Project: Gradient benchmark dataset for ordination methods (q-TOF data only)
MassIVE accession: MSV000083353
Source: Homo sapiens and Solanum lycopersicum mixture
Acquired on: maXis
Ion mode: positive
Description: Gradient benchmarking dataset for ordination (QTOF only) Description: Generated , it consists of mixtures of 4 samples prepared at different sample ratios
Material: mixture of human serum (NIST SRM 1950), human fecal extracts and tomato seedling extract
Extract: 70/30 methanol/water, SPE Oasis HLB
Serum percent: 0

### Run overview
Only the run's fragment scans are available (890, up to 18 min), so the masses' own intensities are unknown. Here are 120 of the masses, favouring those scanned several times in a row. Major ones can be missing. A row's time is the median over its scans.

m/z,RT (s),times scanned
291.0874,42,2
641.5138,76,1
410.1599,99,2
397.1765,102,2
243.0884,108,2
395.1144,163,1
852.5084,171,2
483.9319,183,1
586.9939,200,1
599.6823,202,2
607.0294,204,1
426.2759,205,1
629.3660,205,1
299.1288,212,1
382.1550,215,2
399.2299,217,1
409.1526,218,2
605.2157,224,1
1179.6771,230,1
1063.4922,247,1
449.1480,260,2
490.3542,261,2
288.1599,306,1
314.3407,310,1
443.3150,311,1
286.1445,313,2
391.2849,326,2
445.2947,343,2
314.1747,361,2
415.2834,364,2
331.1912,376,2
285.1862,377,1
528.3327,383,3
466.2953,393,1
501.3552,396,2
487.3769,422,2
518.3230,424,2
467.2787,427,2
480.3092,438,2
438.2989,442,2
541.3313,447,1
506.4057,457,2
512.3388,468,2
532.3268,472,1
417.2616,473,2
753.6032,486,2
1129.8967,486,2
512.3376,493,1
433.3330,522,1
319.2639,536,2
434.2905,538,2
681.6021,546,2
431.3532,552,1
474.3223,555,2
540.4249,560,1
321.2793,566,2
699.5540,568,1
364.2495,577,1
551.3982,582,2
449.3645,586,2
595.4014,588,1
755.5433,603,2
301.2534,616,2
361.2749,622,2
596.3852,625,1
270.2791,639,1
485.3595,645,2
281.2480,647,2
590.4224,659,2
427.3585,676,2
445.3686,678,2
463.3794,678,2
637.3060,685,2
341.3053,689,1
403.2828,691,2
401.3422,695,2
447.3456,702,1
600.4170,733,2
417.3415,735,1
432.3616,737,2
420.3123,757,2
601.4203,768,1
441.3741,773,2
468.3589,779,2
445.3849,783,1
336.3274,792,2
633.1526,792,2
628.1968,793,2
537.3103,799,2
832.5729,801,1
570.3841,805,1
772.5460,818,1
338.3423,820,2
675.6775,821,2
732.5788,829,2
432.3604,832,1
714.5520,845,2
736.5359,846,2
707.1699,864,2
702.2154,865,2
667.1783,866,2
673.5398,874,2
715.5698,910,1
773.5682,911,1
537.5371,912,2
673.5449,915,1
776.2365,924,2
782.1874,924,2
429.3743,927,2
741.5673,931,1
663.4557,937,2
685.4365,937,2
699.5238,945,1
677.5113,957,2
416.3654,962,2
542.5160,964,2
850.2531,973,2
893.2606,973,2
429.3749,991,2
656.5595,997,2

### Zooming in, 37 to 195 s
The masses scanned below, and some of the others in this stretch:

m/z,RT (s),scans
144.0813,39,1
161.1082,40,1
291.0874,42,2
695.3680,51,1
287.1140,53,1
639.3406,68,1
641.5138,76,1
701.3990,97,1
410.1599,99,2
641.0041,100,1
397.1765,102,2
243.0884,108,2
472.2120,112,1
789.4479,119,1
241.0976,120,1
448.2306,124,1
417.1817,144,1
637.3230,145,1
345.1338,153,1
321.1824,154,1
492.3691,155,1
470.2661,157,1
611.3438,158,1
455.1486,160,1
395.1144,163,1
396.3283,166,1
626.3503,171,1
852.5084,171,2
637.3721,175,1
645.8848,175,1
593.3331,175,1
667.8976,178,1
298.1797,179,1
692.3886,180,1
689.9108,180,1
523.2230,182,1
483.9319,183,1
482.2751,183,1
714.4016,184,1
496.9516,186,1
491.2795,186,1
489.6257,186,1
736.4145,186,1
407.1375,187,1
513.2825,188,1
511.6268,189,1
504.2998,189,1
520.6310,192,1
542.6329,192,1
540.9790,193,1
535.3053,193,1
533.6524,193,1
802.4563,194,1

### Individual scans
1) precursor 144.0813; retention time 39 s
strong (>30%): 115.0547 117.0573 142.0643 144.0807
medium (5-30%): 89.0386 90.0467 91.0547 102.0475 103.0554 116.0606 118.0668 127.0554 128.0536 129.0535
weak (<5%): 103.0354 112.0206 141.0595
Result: The ion is C10H10N+. (p = 1.00). Class: Indoles and derivatives.
Peaks:
  89.0386 C7H5+ loss of C3H5N
  91.0547 C7H7+ loss of C3H3N
  115.0547 C9H7+ loss of CH3N
  117.0573 C8H7N+•
  144.0807 C10H10N+ (precursor)

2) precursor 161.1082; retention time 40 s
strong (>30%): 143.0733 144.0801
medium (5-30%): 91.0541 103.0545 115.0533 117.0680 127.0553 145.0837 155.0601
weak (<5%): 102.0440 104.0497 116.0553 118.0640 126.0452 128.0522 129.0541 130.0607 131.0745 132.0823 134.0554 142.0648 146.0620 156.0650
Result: [M+H]+ of C10H12N2, probably Tryptamine, NCCc1c[nH]c2ccccc12. (p = 0.83). Class: Indoles and derivatives.
Possible structures for C10H12N2 [M+H]+ (probability):
  Tryptamine, NCCc1c[nH]c2ccccc12, p=83%
  something else, p=17%
Peaks:
  91.0541 C7H7+ loss of C3H6N2
  103.0545 C8H7+ loss of C2H6N2
  143.0733 C10H9N+•
  144.0801 C10H10N+ loss of NH3

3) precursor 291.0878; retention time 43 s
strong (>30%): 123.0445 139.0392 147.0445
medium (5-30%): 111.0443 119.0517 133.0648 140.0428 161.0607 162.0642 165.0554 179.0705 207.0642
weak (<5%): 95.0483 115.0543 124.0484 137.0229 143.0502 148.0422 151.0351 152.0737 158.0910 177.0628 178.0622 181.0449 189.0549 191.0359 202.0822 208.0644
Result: [M+H]+, C15H14O6, c1(O)ccc(C2Oc3cc(O)cc(O)c3CC2O)cc1O, epicatechin [level 2] Alternative with the same formula: 3`,4,4`,5,7-Pentahydroxyflavan (Oc1cc(O)c2c(c1)OC(c1ccc(O)c(O)c1)CC2O). Class: Phenylpropanoids and polyketides > Flavonoids.
Peaks:
  111.0443 C6H7O2+ loss of C9H8O4
  115.0543 C9H7+ loss of C6H8O6
  123.0445 C7H7O2+ loss of C8H8O4
  133.0648 C9H9O+ loss of C6H6O5
  137.0229 C7H5O3+ loss of C8H10O3
  139.0392 C7H7O3+ loss of C8H8O3
  143.0502 C10H7O+ loss of C5H8O5
  147.0445 C9H7O2+ loss of C6H8O4
  161.0607 C10H9O2+ loss of C5H6O4
  165.0554 C9H9O3+ loss of C6H6O3
  179.0705 C10H11O3+ loss of C5H4O3
  189.0549 C11H9O3+ loss of C4H6O3

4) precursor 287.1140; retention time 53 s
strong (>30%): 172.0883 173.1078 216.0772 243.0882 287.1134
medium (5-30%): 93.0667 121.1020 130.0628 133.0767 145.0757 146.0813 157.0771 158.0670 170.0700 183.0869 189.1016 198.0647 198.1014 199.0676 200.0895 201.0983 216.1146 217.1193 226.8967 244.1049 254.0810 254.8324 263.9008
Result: Ion C14H15N4O3+, likely [M+H]+ of C14H14N4O3; structure open. (p = 0.96). Class: Pteridines and derivatives.
Possible structures for C14H14N4O3 [M+H]+ (probability):
  10-(2-hydroxyethyl)-7,8-dimethylbenzo[g]pteridine-2,4-dione, Cc1cc2nc3c(=O)[nH]c(=O)nc-3n(CCO)c2cc1C, p=56%
  something else, p=44%
Peaks:
  93.0667 C2H9N2O2+ loss of C12H6N2O
  133.0767 C8H9N2+ loss of C6H6N2O3
  145.0757 C9H9N2+ loss of C5H6N2O3
  157.0771 C10H9N2+ loss of C4H6N2O3
  172.0883 C12H12O+•
  173.1078 C11H13N2+ loss of C3H2N2O3
  183.0869 C7H11N4O2+ loss of C7H4O
  189.1016 C11H13N2O+ loss of C3H2N2O2
  216.0772 C11H10N3O2+ loss of C3H5NO
  243.0882 C12H11N4O2+ loss of C2H4O
  287.1134 C14H15N4O3+ (precursor)

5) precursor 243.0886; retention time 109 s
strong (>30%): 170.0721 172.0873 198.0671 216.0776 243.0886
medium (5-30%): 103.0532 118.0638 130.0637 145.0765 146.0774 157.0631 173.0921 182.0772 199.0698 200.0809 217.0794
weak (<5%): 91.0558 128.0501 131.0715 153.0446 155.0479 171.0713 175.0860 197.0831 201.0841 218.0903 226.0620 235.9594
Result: [M+H]+ of lumichrome (C12H10N4O2); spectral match. Cc1cc2nc3[nH]c(=O)[nH]c(=O)c3nc2cc1C No standard was run, so an isomer is possible. Belongs to Organoheterocyclic compounds > Pteridines and derivatives.
Peaks:
  145.0765 C9H9N2+ loss of C3H2N2O2
  170.0721 C10H8N3+ loss of C2H3NO2
  172.0873 C10H10N3+ loss of C2HNO2
  175.0860 C10H11N2O+ loss of C2N2O
  197.0831 C11H9N4+ loss of CH2O2
  198.0671 C11H8N3O+ loss of CH3NO
  216.0776 C11H10N3O2+ loss of HCN
  243.0886 C12H11N4O2+ (precursor)

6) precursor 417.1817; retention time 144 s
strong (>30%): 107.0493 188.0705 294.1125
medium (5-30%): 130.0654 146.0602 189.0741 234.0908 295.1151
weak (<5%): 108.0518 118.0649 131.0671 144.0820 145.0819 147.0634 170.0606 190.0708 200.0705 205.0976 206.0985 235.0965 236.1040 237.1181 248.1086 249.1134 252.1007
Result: Ion C25H25N2O4+, likely [M+H]+ of C25H24N2O4; structure open. (p = 0.99).
Peaks:
  107.0493 C7H7O+
  130.0654 C9H8N+
  146.0602 C9H8NO+
  188.0705 C11H10NO2+
  234.0908 C16H12NO+ loss of C9H13NO3
  294.1125 C18H16NO3+ loss of C7H9NO

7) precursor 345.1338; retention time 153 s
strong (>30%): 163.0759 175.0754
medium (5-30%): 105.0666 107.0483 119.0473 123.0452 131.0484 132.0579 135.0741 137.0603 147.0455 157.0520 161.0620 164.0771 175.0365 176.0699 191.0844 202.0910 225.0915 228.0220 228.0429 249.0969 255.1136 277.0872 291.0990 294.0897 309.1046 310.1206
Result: The ion is C19H21O6+. (p = 0.98).
Peaks:
  107.0483 C7H7O+
  123.0452 C7H7O2+
  131.0484 C9H7O+
  137.0603 C8H9O2+
  163.0759 C10H11O2+ loss of C9H10O4
  175.0754 C11H11O2+ loss of C8H10O4
  225.0915 C15H13O2+ loss of C4H8O4
  277.0872 C18H13O3+

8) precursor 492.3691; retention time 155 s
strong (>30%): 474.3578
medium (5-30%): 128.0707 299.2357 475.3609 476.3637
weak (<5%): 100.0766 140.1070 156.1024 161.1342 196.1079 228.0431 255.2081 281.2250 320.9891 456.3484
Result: Ion C29H50NO5+, likely [M+H]+ of C29H49NO5; structure open. (p = 0.91). Class: Steroids and steroid derivatives.
Peaks:
  128.0707 C6H10NO2+
  299.2357 C21H31O+ loss of C8H19NO4
  474.3578 C29H48NO4+ loss of H2O

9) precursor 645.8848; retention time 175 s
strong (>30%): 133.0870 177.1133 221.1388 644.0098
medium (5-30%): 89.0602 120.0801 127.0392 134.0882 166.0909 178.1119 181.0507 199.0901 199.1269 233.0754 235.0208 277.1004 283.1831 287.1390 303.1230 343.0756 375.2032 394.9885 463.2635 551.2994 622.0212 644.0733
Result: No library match. No confident formula. By mass alone: 127.0392 C6H7O3+, 120.0801 C8H10N+, 89.0602 C4H9O2+. Commonly read as 89.0602 (polyethylene glycol unit), though other structures fit.

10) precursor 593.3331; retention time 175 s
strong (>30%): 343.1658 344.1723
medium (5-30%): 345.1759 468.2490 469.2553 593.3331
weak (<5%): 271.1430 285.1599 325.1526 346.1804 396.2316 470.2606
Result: Ion C33H45N4O6+, likely [M+H]+ of C33H44N4O6; structure open. (p = 0.74). Class: Tetrapyrroles and derivatives.
Possible structures for C33H44N4O6 [M+H]+ (probability):
  CCC1=C(C)C(Cc2[nH]c(C=C3N=C(CC4NC(=O)C(C)C4CC)C(C)=C3CCC(=O)O)c(CCC(=O)O)c2C)NC1=O (in silico), p=16%
  something else, p=84%
Peaks:
  343.1658 C19H23N2O4+
  344.1723 C19H24N2O4+•
  468.2490 C26H34N3O5+ loss of C7H11NO
  469.2553 C26H35N3O5+•
  593.3331 C33H45N4O6+ (precursor)

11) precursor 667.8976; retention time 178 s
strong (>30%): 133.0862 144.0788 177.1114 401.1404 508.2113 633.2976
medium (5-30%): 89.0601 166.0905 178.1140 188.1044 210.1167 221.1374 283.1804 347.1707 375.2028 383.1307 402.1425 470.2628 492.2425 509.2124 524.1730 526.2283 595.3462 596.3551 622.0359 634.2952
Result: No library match. No confident formula. By mass alone: 133.0862 C6H13O3+, 89.0601 C4H9O2+. Commonly read as 133.0862 (polyethylene glycol unit), 89.0601 (polyethylene glycol unit), though other structures fit.

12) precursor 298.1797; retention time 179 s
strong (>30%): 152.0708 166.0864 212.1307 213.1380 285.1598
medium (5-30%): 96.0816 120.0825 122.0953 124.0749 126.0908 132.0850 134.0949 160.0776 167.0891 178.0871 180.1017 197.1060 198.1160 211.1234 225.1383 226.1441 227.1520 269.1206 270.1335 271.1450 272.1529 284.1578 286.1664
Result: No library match. No confident formula. By mass alone: 152.0708 C8H10NO2+, 96.0816 C6H10N+.

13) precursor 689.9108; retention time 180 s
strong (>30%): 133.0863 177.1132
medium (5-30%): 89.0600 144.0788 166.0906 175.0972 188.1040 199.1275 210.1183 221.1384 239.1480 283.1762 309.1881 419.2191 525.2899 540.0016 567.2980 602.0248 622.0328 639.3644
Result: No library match. No confident formula. By mass alone: 133.0863 C6H13O3+, 89.0600 C4H9O2+. Commonly read as 133.0863 (polyethylene glycol unit), 89.0600 (polyethylene glycol unit), though other structures fit.

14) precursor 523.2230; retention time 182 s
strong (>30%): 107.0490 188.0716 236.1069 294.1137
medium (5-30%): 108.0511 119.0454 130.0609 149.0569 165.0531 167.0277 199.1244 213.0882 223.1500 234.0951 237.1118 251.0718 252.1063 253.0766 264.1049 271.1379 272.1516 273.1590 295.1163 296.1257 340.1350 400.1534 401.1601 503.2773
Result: Tentative composition C32H31N2O5+. (p = 0.69).
Peaks:
  107.0490 C7H7O+
  119.0454 C3H7N2O3+
  188.0716 C11H10NO2+
  213.0882 C9H13N2O4+
  236.1069 C16H14NO+
  251.0718 C16H11O3+
  272.1516 C16H20N2O2+•
  273.1590 C16H21N2O2+
  294.1137 C18H16NO3+
  340.1350 C23H18NO2+ loss of C9H13NO3
  400.1534 C25H22NO4+ loss of C7H9NO

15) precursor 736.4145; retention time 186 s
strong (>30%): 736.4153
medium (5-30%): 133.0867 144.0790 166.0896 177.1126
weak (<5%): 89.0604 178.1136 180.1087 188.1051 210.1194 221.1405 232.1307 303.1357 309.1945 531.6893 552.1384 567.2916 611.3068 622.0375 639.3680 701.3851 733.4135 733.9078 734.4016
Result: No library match. No confident formula. By mass alone: 133.0867 C6H13O3+, 89.0604 C4H9O2+. Commonly read as 133.0867 (polyethylene glycol unit), 89.0604 (polyethylene glycol unit), though other structures fit.

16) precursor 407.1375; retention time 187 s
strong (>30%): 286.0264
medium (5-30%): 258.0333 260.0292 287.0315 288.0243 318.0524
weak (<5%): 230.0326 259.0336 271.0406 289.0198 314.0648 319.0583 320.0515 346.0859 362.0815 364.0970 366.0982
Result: [M+H]+ of C20H23ClN2O5: Amlodipine metabolite M9, CCOC(=O)c1c(COCCN)nc(C)c(C(=O)OC)c1-c1ccccc1Cl. Much of the strong signal is not assigned to this ion.

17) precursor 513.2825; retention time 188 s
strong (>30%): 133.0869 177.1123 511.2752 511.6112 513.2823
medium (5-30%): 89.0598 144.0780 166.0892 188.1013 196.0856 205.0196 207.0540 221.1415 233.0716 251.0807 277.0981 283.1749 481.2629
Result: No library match. No confident formula. By mass alone: 133.0869 C6H13O3+, 89.0598 C4H9O2+. Commonly read as 133.0869 (polyethylene glycol unit), 89.0598 (polyethylene glycol unit), though other structures fit.

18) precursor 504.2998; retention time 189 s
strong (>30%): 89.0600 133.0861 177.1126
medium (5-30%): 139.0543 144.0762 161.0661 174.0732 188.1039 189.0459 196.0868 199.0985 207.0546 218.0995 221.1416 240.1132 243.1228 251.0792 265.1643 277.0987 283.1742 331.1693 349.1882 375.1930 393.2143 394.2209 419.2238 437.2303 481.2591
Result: Tentative composition C21H46NO12+. This scan alone may not settle the call. (p = 0.56).
Peaks:
  89.0600 C4H9O2+
  133.0861 C6H13O3+
  139.0543 C11H7+
  177.1126 C8H17O4+
  199.0985 C13H13NO+•
  221.1416 C13H19NO2+•
  243.1228 C12H19O5+
  251.0792 C12H13NO5+•
  265.1643 C12H25O6+
  283.1742 C12H27O7+
  393.2143 C18H33O9+

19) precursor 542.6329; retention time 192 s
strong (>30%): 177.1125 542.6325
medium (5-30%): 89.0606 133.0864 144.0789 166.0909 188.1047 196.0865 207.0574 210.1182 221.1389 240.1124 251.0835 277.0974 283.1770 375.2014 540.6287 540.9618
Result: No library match. No confident formula. By mass alone: 133.0864 C6H13O3+, 89.0606 C4H9O2+. Commonly read as 133.0864 (polyethylene glycol unit), 89.0606 (polyethylene glycol unit), though other structures fit.

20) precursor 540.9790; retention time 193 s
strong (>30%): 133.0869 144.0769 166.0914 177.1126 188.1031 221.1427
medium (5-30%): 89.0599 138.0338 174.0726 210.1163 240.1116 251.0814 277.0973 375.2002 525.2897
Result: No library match. No confident formula. By mass alone: 144.0769 C5H10N3O2+, 133.0869 C6H13O3+, 89.0599 C4H9O2+. Commonly read as 133.0869 (polyethylene glycol unit), 89.0599 (polyethylene glycol unit), though other structures fit.

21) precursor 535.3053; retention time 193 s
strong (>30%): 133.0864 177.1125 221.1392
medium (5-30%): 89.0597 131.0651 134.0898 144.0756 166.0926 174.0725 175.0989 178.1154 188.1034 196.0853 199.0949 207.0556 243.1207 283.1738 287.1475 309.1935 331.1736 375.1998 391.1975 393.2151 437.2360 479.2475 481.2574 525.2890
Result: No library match. No confident formula. By mass alone: 133.0864 C6H13O3+, 89.0597 C4H9O2+. Commonly read as 133.0864 (polyethylene glycol unit), 89.0597 (polyethylene glycol unit), though other structures fit.

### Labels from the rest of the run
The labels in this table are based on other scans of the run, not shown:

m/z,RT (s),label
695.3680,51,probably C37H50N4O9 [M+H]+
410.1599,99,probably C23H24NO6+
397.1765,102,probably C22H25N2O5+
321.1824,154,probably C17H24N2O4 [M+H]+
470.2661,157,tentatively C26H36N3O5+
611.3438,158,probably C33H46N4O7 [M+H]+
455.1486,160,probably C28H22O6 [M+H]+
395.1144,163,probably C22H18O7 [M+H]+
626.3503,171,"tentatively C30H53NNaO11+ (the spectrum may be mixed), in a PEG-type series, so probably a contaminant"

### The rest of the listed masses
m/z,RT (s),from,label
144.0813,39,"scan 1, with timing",probably [M+H-NH3]+ of the molecule that gives 161.1082 (likely Tryptamine)
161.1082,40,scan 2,"likely Tryptamine, C10H12N2 [M+H]+"
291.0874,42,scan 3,"putatively epicatechin or an isomer, C15H14O6 [M+H]+"
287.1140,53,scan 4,probably C14H14N4O3 [M+H]+
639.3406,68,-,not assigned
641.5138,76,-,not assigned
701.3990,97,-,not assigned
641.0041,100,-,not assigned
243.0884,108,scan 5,"putatively lumichrome, C12H10N4O2 [M+H]+"
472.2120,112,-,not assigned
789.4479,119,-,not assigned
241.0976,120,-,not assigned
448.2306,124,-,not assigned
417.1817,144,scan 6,probably C25H24N2O4 [M+H]+
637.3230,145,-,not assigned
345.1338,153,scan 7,C19H21O6+
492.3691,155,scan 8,probably C29H49NO5 [M+H]+
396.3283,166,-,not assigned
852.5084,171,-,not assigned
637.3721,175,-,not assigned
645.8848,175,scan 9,not assigned
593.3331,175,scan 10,probably C33H44N4O6 [M+H]+
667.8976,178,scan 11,not assigned
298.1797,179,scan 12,not assigned
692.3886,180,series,"likely an ethoxylated polymer, in a series with steps of C2H4O"
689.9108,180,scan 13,not assigned
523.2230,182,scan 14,tentatively C32H31N2O5+
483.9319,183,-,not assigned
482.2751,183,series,"likely an ethoxylated polymer, in a series with steps of C2H4O"
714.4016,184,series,"likely an ethoxylated polymer, in a series with steps of C2H4O"
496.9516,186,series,"likely an ethoxylated polymer, in a series with steps of C2H4O"
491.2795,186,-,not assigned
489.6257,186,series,"likely an ethoxylated polymer, in a series with steps of C2H4O"
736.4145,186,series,"likely an ethoxylated polymer, in a series with steps of C2H4O"
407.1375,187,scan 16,"likely Amlodipine metabolite M9, C20H23ClN2O5 [M+H]+ (the spectrum may be mixed)"
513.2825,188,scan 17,not assigned
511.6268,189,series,"likely an ethoxylated polymer, in a series with steps of C2H4O"
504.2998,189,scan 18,"tentatively C21H46NO12+, in a PEG-type series, so probably a contaminant"
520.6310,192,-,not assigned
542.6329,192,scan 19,not assigned
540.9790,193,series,"likely an ethoxylated polymer, in a series with steps of C2H4O"
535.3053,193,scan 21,not assigned
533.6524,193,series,"likely an ethoxylated polymer, in a series with steps of C2H4O"
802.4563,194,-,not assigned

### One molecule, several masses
- At 40 s, 2 masses probably come from one molecule, likely Tryptamine (C10H12N2): 161.1082 [M+H]+ and 144.0813 [M+H-NH3]+.